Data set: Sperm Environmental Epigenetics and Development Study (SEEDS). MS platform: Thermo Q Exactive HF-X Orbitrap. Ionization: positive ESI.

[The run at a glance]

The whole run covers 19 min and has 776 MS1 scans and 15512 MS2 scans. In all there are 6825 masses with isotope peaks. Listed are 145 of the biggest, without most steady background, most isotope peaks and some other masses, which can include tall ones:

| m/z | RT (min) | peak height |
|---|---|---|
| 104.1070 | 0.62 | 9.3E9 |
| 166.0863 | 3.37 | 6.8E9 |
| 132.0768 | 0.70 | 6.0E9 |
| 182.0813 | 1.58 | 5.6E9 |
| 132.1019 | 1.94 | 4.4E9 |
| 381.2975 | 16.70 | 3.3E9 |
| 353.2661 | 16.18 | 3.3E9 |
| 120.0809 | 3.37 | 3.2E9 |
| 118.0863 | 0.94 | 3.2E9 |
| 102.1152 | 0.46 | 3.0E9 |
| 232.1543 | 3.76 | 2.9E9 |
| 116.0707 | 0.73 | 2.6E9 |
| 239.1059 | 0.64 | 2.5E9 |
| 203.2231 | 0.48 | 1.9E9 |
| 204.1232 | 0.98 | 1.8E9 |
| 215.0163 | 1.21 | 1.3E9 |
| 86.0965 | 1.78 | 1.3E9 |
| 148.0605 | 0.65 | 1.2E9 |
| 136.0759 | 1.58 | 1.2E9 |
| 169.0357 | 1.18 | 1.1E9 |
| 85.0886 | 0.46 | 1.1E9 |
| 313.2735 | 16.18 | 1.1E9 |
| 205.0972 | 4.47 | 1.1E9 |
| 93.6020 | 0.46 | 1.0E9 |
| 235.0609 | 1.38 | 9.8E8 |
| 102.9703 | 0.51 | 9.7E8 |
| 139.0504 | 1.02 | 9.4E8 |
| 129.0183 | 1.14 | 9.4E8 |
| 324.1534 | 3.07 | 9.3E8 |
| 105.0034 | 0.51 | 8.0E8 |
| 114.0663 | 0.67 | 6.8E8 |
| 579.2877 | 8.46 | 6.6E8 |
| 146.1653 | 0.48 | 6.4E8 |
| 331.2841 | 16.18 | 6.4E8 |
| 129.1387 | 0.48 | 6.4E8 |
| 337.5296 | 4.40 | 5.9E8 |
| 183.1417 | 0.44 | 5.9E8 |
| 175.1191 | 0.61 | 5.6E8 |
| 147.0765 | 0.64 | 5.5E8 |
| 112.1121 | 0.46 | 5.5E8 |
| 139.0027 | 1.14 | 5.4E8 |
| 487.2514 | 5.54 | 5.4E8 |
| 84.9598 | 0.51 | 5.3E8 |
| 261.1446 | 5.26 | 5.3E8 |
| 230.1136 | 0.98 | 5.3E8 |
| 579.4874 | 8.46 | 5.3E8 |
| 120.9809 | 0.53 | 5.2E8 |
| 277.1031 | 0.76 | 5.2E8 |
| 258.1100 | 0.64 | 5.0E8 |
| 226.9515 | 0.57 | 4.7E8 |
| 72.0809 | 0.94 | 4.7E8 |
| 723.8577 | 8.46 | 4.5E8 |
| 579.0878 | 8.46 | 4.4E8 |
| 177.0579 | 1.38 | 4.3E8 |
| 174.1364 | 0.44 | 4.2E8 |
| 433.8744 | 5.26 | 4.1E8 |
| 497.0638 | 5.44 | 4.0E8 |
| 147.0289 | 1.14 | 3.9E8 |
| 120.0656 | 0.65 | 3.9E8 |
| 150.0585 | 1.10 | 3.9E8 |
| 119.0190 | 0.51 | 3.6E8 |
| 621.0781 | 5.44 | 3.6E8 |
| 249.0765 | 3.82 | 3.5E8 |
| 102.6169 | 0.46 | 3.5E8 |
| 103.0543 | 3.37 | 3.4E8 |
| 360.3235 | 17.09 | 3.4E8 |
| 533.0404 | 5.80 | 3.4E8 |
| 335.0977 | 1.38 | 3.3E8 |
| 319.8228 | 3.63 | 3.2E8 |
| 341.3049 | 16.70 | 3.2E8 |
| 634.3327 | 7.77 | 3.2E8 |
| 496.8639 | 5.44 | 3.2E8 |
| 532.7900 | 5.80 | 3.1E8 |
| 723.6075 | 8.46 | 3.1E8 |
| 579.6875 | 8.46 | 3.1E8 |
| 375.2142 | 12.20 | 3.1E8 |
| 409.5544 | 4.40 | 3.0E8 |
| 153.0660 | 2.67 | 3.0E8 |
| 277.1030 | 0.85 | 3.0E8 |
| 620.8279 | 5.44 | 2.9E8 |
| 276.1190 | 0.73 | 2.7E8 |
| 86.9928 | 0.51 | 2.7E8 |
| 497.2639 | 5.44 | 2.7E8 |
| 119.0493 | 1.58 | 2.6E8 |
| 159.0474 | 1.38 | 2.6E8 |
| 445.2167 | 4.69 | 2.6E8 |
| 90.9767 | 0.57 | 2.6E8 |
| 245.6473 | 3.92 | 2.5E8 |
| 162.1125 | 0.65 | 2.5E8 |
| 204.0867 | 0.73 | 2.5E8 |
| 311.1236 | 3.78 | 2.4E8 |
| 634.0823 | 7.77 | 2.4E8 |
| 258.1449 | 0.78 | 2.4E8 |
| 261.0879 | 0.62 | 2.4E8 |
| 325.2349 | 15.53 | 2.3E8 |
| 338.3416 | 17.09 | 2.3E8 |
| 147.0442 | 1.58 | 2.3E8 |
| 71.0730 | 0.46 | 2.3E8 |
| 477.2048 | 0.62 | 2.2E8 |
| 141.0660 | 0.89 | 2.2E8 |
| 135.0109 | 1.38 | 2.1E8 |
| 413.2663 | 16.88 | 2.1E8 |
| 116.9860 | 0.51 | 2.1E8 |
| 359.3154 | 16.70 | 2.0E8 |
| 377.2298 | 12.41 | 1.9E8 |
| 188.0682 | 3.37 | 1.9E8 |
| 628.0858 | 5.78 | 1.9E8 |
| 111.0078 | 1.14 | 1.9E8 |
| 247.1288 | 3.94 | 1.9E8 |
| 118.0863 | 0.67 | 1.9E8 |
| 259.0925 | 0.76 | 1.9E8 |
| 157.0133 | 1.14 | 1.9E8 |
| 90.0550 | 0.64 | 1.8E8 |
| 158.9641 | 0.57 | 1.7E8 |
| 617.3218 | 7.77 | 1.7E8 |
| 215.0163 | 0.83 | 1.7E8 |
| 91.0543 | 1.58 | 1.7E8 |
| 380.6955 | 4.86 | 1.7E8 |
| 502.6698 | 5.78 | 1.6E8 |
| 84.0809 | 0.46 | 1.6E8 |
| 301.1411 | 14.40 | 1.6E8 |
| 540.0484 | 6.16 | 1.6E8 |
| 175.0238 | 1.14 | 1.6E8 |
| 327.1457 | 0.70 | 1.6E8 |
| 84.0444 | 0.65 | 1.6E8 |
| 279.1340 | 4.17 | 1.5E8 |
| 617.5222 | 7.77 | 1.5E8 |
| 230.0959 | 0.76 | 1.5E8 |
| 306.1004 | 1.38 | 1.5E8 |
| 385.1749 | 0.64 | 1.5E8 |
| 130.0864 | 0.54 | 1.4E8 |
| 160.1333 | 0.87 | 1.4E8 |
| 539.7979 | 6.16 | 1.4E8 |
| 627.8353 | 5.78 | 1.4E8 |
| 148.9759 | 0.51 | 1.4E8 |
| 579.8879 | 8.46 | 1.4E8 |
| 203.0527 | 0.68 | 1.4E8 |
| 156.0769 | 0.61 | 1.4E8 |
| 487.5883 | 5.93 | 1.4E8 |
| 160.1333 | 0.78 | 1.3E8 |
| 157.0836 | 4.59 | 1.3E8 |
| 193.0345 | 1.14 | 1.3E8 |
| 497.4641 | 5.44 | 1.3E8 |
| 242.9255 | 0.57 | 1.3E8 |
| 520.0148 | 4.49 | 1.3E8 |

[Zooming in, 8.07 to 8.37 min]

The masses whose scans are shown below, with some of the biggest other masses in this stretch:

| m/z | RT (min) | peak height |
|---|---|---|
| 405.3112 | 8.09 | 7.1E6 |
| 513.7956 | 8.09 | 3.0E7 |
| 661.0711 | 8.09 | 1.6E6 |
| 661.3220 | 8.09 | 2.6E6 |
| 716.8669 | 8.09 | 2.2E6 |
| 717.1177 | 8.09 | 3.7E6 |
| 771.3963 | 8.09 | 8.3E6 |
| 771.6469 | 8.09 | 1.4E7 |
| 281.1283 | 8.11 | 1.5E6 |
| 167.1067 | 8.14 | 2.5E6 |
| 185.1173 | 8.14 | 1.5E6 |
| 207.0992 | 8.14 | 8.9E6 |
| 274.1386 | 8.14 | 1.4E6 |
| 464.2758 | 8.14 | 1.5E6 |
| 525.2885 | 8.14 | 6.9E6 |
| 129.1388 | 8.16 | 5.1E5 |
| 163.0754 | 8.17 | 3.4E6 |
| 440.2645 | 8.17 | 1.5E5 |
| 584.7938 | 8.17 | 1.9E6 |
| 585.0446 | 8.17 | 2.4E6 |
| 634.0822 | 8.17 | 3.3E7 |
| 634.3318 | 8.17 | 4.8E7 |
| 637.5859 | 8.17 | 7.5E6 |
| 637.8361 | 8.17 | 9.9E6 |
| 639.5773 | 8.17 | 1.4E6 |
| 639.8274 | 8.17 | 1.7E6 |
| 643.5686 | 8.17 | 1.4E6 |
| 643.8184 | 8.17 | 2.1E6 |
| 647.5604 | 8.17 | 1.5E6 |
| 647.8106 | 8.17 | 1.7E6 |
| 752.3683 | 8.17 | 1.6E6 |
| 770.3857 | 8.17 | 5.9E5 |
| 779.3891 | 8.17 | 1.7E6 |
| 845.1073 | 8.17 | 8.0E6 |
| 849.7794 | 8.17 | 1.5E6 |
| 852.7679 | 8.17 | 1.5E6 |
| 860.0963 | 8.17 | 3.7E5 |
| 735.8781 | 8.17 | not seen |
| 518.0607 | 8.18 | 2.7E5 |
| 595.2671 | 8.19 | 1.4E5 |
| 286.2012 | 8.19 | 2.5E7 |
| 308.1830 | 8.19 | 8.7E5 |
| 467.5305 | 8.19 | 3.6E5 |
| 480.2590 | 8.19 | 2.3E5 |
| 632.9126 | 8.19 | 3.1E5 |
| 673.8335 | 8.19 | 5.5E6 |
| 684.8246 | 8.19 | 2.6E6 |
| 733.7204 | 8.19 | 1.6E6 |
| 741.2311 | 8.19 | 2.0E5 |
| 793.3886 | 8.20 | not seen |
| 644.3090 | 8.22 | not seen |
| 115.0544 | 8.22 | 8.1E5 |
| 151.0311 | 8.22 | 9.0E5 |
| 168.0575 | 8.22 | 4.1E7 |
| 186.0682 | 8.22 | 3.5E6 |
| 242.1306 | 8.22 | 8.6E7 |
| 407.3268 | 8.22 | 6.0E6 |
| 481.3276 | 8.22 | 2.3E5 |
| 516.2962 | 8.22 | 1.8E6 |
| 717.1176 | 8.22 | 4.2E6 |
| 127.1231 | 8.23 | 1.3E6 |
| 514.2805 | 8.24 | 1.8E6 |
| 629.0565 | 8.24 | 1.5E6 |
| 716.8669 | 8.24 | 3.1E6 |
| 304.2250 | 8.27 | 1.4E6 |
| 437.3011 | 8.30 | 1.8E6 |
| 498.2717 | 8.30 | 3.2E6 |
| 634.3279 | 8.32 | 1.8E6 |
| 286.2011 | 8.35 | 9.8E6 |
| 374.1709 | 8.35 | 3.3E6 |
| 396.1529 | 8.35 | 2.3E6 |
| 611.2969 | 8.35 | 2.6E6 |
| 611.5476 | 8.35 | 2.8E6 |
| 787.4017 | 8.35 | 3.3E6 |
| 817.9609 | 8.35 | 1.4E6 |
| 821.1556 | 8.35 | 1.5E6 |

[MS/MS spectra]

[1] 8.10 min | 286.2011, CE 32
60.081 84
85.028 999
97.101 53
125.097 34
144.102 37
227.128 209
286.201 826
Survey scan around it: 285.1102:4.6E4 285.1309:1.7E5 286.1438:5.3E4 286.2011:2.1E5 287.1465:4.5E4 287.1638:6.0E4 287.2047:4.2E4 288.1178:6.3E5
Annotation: Ion formula C15H28NO4+; adduct and structure open. Class: Fatty Acyls.
Annotated peaks:
- 60.081 C3H10N+
- 85.028 C4H5O2+
- 97.101 C7H13+
- 227.128 C12H19O4+ (loss of C3H9N)
- 286.201 precursor

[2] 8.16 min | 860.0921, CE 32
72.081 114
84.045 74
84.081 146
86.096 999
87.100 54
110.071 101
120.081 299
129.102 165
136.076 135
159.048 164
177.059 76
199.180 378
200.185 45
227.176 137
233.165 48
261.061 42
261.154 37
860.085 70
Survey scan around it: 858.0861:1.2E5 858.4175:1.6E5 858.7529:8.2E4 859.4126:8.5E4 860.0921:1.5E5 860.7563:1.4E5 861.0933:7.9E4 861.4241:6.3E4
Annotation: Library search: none. No confident formula. Fragments with one fitting formula: 136.076 C8H10NO+, 120.081 C8H10N+, 110.071 C5H8N3+, 86.096 C5H12N+, 84.081 C5H10N+, 84.045 C4H6NO+, 72.081 C4H10N+. The spectrum may be mixed.

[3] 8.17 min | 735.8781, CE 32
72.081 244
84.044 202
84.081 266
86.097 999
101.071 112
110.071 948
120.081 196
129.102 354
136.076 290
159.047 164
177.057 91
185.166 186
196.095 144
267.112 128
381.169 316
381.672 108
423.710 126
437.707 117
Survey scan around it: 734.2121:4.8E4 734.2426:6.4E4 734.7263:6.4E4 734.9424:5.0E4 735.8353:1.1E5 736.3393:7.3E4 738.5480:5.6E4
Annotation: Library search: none. No confident formula. Fragments with one fitting formula: 136.076 C8H10NO+, 129.102 C6H13N2O+, 120.081 C8H10N+, 110.071 C5H8N3+, 101.071 C4H9N2O+, 86.097 C5H12N+, 84.081 C5H10N+, 84.044 C4H6NO+, 72.081 C4H10N+.

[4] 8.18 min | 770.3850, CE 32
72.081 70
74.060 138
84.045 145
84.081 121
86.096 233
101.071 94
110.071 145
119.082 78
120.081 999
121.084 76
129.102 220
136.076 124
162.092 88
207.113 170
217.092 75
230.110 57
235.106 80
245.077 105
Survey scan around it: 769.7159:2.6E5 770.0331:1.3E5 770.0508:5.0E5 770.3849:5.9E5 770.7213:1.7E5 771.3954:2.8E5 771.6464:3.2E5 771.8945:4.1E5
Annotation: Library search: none. No confident formula. Fragments with one fitting formula: 136.076 C8H10NO+, 129.102 C6H13N2O+, 120.081 C8H10N+, 119.082 C4H11N2O2+, 110.071 C5H8N3+, 101.071 C4H9N2O+, 86.096 C5H12N+, 84.081 C5H10N+, 84.045 C4H6NO+, 74.060 C3H8NO+, 72.081 C4H10N+. The spectrum may be mixed.

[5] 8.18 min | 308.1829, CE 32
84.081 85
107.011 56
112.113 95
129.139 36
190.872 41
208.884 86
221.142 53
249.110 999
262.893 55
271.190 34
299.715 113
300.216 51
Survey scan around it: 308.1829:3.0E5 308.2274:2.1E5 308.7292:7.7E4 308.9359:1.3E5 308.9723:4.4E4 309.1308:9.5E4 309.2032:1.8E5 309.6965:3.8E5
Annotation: Ion formula probably C15H27NNaO4+.
Annotated peaks:
- 84.081 C5H10N+
- 107.011 C4H4NaO2+
- 112.113 C7H14N+
- 249.110 C12H18NaO4+ (loss of C3H9N)

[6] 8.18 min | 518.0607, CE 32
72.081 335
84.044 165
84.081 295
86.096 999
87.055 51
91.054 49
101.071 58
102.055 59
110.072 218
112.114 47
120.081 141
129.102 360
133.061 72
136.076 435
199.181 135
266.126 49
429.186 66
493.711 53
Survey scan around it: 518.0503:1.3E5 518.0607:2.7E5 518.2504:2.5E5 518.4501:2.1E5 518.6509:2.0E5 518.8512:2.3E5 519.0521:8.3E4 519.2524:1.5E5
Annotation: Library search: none. No confident formula. Fragments with one fitting formula: 136.076 C8H10NO+, 129.102 C6H13N2O+, 120.081 C8H10N+, 110.072 C5H8N3+, 102.055 C4H8NO2+, 101.071 C4H9N2O+, 87.055 C3H7N2O+, 86.096 C5H12N+, 84.081 C5H10N+, 84.044 C4H6NO+, 72.081 C4H10N+. The spectrum may be mixed.

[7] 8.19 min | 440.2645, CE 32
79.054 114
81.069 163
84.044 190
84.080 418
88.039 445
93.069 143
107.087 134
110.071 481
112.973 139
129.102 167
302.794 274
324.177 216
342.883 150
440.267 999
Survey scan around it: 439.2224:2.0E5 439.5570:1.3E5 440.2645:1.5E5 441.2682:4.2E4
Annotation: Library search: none. No confident formula. Fragments with one fitting formula: 110.071 C5H8N3+, 93.069 C7H9+, 88.039 C3H6NO2+, 84.080 C5H10N+, 84.044 C4H6NO+.

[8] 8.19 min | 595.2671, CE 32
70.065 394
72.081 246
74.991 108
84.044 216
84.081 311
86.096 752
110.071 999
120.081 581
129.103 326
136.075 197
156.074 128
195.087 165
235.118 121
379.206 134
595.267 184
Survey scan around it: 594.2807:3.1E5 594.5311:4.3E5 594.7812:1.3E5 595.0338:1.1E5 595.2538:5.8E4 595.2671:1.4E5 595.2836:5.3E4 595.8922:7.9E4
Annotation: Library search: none. No confident formula. Fragments with one fitting formula: 136.075 C8H10NO+, 120.081 C8H10N+, 110.071 C5H8N3+, 86.096 C5H12N+, 84.081 C5H10N+, 84.044 C4H6NO+, 72.081 C4H10N+, 70.065 C4H8N+. The spectrum may be mixed.

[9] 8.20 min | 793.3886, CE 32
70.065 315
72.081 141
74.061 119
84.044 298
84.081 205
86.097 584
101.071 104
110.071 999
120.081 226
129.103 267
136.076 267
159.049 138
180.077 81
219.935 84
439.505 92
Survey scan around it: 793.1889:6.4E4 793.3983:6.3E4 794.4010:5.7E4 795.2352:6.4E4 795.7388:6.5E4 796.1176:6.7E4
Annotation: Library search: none. No confident formula. Fragments with one fitting formula: 136.076 C8H10NO+, 129.103 C6H13N2O+, 120.081 C8H10N+, 110.071 C5H8N3+, 101.071 C4H9N2O+, 86.097 C5H12N+, 84.081 C5H10N+, 84.044 C4H6NO+, 74.061 C3H8NO+, 72.081 C4H10N+, 70.065 C4H8N+.

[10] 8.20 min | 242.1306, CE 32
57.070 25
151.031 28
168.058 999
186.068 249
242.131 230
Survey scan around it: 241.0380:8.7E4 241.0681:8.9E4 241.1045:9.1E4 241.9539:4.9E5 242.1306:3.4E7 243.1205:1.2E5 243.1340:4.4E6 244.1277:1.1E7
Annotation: C13H20ClNO, seen as [M+H]+; assigned to threo-Dihydrobupropion, CC(NC(C)(C)C)C(O)c1cccc(Cl)c1. Class: Benzene and substituted derivatives.
Possible structures for C13H20ClNO [M+H]+ (probability):
- threo-Dihydrobupropion, CC(NC(C)(C)C)C(O)c1cccc(Cl)c1: 97%
- something else: 3%
Annotated peaks:
- 168.058 C9H11ClN+ (loss of C4H10O)
- 186.068 C9H13ClNO+ (loss of C4H8)
- 242.131 precursor

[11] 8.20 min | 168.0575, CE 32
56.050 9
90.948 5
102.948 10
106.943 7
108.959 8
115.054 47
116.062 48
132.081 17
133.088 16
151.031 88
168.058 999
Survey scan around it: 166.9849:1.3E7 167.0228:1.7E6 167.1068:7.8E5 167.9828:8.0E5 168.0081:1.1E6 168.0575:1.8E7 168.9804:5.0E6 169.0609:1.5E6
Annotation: Appears at about the same time as scan 10, which has this ion among its fragments, so it may be a piece broken off in the ion source. Going by this scan only: C9H11ClN+; most likely C9H10ClN as [M+H]+. No structure assigned.
Annotated peaks:
- 56.050 C3H6N+
- 116.062 C9H8+•
- 132.081 C9H10N+ (loss of HCl)
- 151.031 C9H8Cl+ (loss of NH3)
- 168.058 precursor

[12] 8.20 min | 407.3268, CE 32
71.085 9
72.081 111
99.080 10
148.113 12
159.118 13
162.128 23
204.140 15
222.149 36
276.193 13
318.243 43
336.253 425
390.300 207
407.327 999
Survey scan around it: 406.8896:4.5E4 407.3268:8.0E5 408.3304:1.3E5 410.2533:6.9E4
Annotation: Ion formula C24H43N2O3+; adduct and structure open.
Annotated peaks:
- 72.081 C4H10N+
- 162.128 C11H16N+
- 222.149 C13H20NO2+
- 318.243 C20H32NO2+ (loss of C4H11NO)
- 336.253 C20H34NO3+ (loss of C4H9N)
- 390.300 C24H40NO3+ (loss of NH3)
- 407.327 precursor

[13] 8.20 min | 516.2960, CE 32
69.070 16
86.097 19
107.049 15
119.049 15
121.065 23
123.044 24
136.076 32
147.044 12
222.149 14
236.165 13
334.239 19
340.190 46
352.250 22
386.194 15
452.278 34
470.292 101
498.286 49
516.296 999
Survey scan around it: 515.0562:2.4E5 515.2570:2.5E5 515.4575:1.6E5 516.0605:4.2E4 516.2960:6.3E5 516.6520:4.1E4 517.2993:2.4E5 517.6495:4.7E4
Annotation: Ion formula C29H42NO7+; adduct and structure open.
Annotated peaks:
- 69.070 C5H9+
- 86.097 C5H12N+
- 107.049 C7H7O+
- 119.049 C8H7O+
- 121.065 C8H9O+
- 123.044 C7H7O2+
- 136.076 C8H10NO+
- 147.044 C9H7O2+
- 222.149 C13H20NO2+
- 236.165 C14H22NO2+
- 334.239 C20H32NO3+
- 340.190 C21H26NO3+
- 352.250 C20H34NO4+
- 452.278 C25H40O7+•
- 470.292 C28H40NO5+ (loss of CH2O2)
- 498.286 C29H40NO6+ (loss of H2O)
- 516.296 precursor

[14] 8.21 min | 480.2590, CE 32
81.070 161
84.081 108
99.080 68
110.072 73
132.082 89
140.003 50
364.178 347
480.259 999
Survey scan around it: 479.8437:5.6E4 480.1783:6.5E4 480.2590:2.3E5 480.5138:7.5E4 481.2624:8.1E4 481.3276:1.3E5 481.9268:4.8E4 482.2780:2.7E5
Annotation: Ion formula probably C25H38NO8+. This scan alone may not settle the call.
Annotated peaks:
- 81.070 C6H9+
- 84.081 C5H10N+
- 99.080 C6H11O+
- 132.082 C9H10N+
- 480.259 precursor

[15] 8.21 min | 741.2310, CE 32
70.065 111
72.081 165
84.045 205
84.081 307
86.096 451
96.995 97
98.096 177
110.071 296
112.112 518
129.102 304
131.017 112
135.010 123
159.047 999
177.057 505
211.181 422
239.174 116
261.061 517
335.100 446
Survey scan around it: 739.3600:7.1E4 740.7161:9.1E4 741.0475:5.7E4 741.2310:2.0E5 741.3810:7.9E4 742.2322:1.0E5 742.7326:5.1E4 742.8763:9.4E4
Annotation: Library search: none. No confident formula. Fragments with one fitting formula: 129.102 C6H13N2O+, 112.112 C7H14N+, 110.071 C5H8N3+, 98.096 C6H12N+, 86.096 C5H12N+, 84.081 C5H10N+, 84.045 C4H6NO+, 72.081 C4H10N+, 70.065 C4H8N+. The spectrum may be mixed.

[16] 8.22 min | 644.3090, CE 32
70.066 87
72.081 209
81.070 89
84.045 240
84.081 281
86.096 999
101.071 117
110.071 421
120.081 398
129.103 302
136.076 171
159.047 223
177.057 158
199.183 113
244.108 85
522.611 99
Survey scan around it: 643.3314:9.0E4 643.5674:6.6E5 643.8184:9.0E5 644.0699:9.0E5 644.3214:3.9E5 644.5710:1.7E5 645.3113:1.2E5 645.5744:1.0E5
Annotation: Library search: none. No confident formula. Fragments with one fitting formula: 136.076 C8H10NO+, 129.103 C6H13N2O+, 120.081 C8H10N+, 101.071 C4H9N2O+, 86.096 C5H12N+, 84.081 C5H10N+, 84.045 C4H6NO+, 81.070 C6H9+, 72.081 C4H10N+, 70.066 C4H8N+.

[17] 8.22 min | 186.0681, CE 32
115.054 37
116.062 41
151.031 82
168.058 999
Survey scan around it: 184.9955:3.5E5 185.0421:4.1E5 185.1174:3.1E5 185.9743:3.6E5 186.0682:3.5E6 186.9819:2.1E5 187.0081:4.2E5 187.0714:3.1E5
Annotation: Comes out with scan 10, which has this ion among its fragments, so it may be a piece formed before the scan. From this scan alone: C9H13ClNO+; most likely C9H12ClNO as [M+H]+. No structure assigned. Class: Benzene and substituted derivatives.
Possible structures for C9H12ClNO [M+H]+ (probability):
- 2-amino-1-(4-chlorophenyl)propan-1-ol, CC(N)C(O)c1ccc(Cl)cc1: 7%
- 2-amino-1-(3-chlorophenyl)propan-1-ol, CC(N)C(O)c1cccc(Cl)c1: 5%
- something else: 88%
Annotated peaks:
- 151.031 C9H8Cl+ (loss of H2O + NH3)
- 168.058 C9H11ClN+ (loss of H2O)

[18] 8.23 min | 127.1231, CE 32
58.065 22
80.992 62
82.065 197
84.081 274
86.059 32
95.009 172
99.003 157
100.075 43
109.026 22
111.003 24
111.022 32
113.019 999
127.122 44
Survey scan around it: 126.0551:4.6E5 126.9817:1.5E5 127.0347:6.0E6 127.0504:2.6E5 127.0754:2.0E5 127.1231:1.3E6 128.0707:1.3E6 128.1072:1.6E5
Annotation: Ion formula probably C7H15N2+. Possibly formed in the source. Much of the strong signal is not assigned to this ion. The spectrum may be mixed.

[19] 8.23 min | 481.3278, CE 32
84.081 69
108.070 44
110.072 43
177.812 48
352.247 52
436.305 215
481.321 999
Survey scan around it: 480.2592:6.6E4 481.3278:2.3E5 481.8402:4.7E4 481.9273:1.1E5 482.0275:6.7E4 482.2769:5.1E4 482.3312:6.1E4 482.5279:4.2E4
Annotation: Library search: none. No confident formula. Fragments with one fitting formula: 110.072 C5H8N3+, 84.081 C5H10N+.

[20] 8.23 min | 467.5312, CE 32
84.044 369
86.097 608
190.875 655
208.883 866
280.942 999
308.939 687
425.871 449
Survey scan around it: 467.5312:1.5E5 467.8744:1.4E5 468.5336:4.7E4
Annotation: Reads as inorganic or metal-containing ion.

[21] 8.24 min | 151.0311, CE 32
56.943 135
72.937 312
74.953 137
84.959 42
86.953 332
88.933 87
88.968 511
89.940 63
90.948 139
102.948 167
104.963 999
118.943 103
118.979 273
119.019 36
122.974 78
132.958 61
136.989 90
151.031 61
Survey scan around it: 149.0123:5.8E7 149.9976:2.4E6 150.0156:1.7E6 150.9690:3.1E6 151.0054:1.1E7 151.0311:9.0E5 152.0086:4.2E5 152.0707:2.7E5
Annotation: Ion formula probably C9H8Cl+. Possibly formed in the source. Much of the strong signal is not assigned to this ion. The spectrum may be mixed.

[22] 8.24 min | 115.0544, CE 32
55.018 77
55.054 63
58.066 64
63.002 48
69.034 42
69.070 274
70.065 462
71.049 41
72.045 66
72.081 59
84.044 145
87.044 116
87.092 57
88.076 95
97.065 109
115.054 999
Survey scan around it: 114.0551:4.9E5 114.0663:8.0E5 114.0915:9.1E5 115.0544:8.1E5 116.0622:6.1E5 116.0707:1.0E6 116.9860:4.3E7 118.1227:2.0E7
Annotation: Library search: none. No confident formula. The spectrum may be mixed.

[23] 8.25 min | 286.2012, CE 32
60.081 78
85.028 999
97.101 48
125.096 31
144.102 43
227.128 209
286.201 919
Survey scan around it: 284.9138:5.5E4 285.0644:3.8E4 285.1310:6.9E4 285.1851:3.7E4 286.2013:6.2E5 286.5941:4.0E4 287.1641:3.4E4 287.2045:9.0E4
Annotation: Ion formula C15H28NO4+; adduct and structure open. Class: Fatty Acyls.
Annotated peaks:
- 60.081 C3H10N+
- 85.028 C4H5O2+
- 97.101 C7H13+
- 144.102 C7H14NO2+
- 227.128 C12H19O4+ (loss of C3H9N)
- 286.201 precursor

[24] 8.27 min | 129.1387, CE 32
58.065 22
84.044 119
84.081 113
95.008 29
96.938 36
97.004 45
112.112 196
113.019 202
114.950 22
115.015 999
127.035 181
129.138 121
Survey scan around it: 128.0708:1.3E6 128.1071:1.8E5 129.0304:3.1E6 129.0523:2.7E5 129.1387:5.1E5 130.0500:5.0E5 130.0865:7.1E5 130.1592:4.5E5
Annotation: Ion formula C7H17N2+; adduct and structure open. Possibly formed in the source. Much of the strong signal is not assigned to this ion. The spectrum may be mixed.

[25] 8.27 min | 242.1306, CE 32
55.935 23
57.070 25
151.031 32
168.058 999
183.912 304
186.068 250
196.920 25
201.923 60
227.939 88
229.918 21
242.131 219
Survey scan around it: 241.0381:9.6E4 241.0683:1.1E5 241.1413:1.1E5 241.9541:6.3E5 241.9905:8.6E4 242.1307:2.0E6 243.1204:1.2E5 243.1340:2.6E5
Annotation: Likely threo-Dihydrobupropion, CC(NC(C)(C)C)C(O)c1cccc(Cl)c1 (C13H20ClNO, [M+H]+). Class: Benzene and substituted derivatives.
Possible structures for C13H20ClNO [M+H]+ (probability):
- threo-Dihydrobupropion, CC(NC(C)(C)C)C(O)c1cccc(Cl)c1: 81%
- CC(NC(C)(C)C)C(O)c1ccccc1Cl (in silico): 3%
- something else: 16%
Annotated peaks:
- 168.058 C9H11ClN+ (loss of C4H10O)
- 186.068 C9H13ClNO+ (loss of C4H8)
- 242.131 precursor

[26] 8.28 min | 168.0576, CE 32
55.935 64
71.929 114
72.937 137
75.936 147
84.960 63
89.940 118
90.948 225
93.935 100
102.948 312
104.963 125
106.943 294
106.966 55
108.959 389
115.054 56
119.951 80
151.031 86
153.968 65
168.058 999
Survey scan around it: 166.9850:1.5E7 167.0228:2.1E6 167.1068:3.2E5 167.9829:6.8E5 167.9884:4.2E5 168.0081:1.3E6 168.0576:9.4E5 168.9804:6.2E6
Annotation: Comes out with scan 10, whose fragments include this mass, so it may be a piece formed before the scan. Going by this scan only: Ion formula C9H11ClN+; adduct and structure open. This scan alone may not settle the call. Much of the strong signal is not assigned to this ion. The spectrum may be mixed.

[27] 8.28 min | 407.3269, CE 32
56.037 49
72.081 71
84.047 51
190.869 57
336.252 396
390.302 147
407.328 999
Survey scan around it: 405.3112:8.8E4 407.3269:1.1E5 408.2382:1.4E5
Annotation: Ion formula C24H43N2O3+; adduct and structure open. This scan alone may not settle the call.

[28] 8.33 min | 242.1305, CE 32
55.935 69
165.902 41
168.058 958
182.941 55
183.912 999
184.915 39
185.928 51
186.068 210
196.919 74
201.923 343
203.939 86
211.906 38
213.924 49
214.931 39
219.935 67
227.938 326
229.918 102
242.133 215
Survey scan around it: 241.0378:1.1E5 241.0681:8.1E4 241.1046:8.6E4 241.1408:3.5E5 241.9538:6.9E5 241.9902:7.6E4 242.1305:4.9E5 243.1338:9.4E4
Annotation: Likely threo-Dihydrobupropion, CC(NC(C)(C)C)C(O)c1cccc(Cl)c1 (C13H20ClNO, [M+H]+). Much of the strong signal is not assigned to this ion. The spectrum may be mixed.

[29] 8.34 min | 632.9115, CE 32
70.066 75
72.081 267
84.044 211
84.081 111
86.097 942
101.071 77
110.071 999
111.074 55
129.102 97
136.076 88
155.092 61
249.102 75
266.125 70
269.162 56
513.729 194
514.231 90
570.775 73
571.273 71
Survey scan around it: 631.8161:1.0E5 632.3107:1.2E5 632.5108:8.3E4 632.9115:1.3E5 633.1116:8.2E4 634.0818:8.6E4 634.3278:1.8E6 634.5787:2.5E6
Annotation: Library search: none. No confident formula. Fragments with one fitting formula: 129.102 C6H13N2O+, 110.071 C5H8N3+, 101.071 C4H9N2O+, 86.097 C5H12N+, 84.081 C5H10N+, 84.044 C4H6NO+, 72.081 C4H10N+. The spectrum may be mixed.

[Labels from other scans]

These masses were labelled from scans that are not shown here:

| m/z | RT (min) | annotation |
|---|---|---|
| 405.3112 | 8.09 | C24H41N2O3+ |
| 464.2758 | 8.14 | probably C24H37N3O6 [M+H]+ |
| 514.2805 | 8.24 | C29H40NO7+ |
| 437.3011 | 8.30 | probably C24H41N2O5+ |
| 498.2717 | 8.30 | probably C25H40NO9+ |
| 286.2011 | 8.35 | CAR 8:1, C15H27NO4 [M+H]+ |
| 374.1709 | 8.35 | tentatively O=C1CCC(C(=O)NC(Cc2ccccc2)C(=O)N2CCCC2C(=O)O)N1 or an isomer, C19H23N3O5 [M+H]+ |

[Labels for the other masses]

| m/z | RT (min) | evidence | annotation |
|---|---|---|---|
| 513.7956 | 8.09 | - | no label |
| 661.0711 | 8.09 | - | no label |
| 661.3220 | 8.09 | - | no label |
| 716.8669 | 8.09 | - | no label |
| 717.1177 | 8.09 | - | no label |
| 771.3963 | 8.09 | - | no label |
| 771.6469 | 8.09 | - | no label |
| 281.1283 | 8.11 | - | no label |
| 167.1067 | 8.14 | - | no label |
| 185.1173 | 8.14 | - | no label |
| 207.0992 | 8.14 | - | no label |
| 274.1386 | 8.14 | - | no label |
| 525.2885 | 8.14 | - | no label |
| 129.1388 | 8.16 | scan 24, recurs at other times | probably C7H17N2+ (the spectrum may be mixed) (perhaps background, or a peak's tail) |
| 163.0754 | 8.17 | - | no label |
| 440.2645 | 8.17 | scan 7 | no label |
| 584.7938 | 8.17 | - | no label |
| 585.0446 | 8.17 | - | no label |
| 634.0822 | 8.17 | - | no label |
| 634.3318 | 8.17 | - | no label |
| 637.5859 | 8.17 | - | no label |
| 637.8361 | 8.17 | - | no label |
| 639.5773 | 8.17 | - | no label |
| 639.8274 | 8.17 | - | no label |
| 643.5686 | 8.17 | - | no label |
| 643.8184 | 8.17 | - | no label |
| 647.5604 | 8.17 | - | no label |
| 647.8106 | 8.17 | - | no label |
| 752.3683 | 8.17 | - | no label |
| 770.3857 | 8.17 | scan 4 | no label |
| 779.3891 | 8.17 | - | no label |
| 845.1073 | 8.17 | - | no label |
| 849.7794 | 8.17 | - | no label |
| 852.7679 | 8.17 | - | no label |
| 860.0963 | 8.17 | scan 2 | no label |
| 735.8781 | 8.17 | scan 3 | no label |
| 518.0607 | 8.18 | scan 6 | no label |
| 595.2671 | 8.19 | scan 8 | no label |
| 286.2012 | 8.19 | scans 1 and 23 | C15H28NO4+ |
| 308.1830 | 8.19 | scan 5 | tentatively C15H27NNaO4+ |
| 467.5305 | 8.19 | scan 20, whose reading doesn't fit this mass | no label |
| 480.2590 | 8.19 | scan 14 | tentatively C25H38NO8+ |
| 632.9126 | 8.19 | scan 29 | no label |
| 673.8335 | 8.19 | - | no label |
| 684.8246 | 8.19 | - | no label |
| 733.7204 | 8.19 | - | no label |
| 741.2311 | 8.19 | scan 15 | no label |
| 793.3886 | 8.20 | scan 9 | no label |
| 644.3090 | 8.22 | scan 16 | no label |
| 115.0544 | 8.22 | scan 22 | no label |
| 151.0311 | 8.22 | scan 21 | tentatively C9H8Cl+ (the spectrum may be mixed) |
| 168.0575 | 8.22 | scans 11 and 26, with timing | C9H11ClN+, probably an in-source fragment of the molecule that gives 242.1306 (threo-Dihydrobupropion) |
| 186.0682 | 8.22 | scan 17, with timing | C9H13ClNO+, probably an in-source fragment of the molecule that gives 242.1306 (threo-Dihydrobupropion) |
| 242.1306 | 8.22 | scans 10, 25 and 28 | threo-Dihydrobupropion, C13H20ClNO [M+H]+ |
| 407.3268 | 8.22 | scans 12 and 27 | C24H43N2O3+ |
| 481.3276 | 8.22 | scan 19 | no label |
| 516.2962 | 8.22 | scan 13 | C29H42NO7+ |
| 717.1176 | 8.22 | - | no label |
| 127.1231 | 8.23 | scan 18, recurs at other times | tentatively C7H15N2+ (the spectrum may be mixed) (perhaps background, or a peak's tail) |
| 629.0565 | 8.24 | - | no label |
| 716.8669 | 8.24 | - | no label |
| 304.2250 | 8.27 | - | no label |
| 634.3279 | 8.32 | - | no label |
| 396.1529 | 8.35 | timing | probably [M+Na]+ of the molecule that gives 374.1709 (C19H23N3O5) |
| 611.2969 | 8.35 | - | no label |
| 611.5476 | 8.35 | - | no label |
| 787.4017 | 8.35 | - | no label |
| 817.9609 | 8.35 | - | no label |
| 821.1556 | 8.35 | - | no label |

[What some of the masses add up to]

- At 8.22 min, 3 masses probably come from one molecule, threo-Dihydrobupropion (C13H20ClNO): 242.1306 [M+H]+, 168.0575 fragment and 186.0682 fragment.
- At 8.35 min, 2 masses probably come from one molecule, tentatively O=C1CCC(C(=O)NC(Cc2ccccc2)C(=O)N2CCCC2C(=O)O)N1 or an isomer (C19H23N3O5): 374.1709 [M+H]+ and 396.1529 [M+Na]+.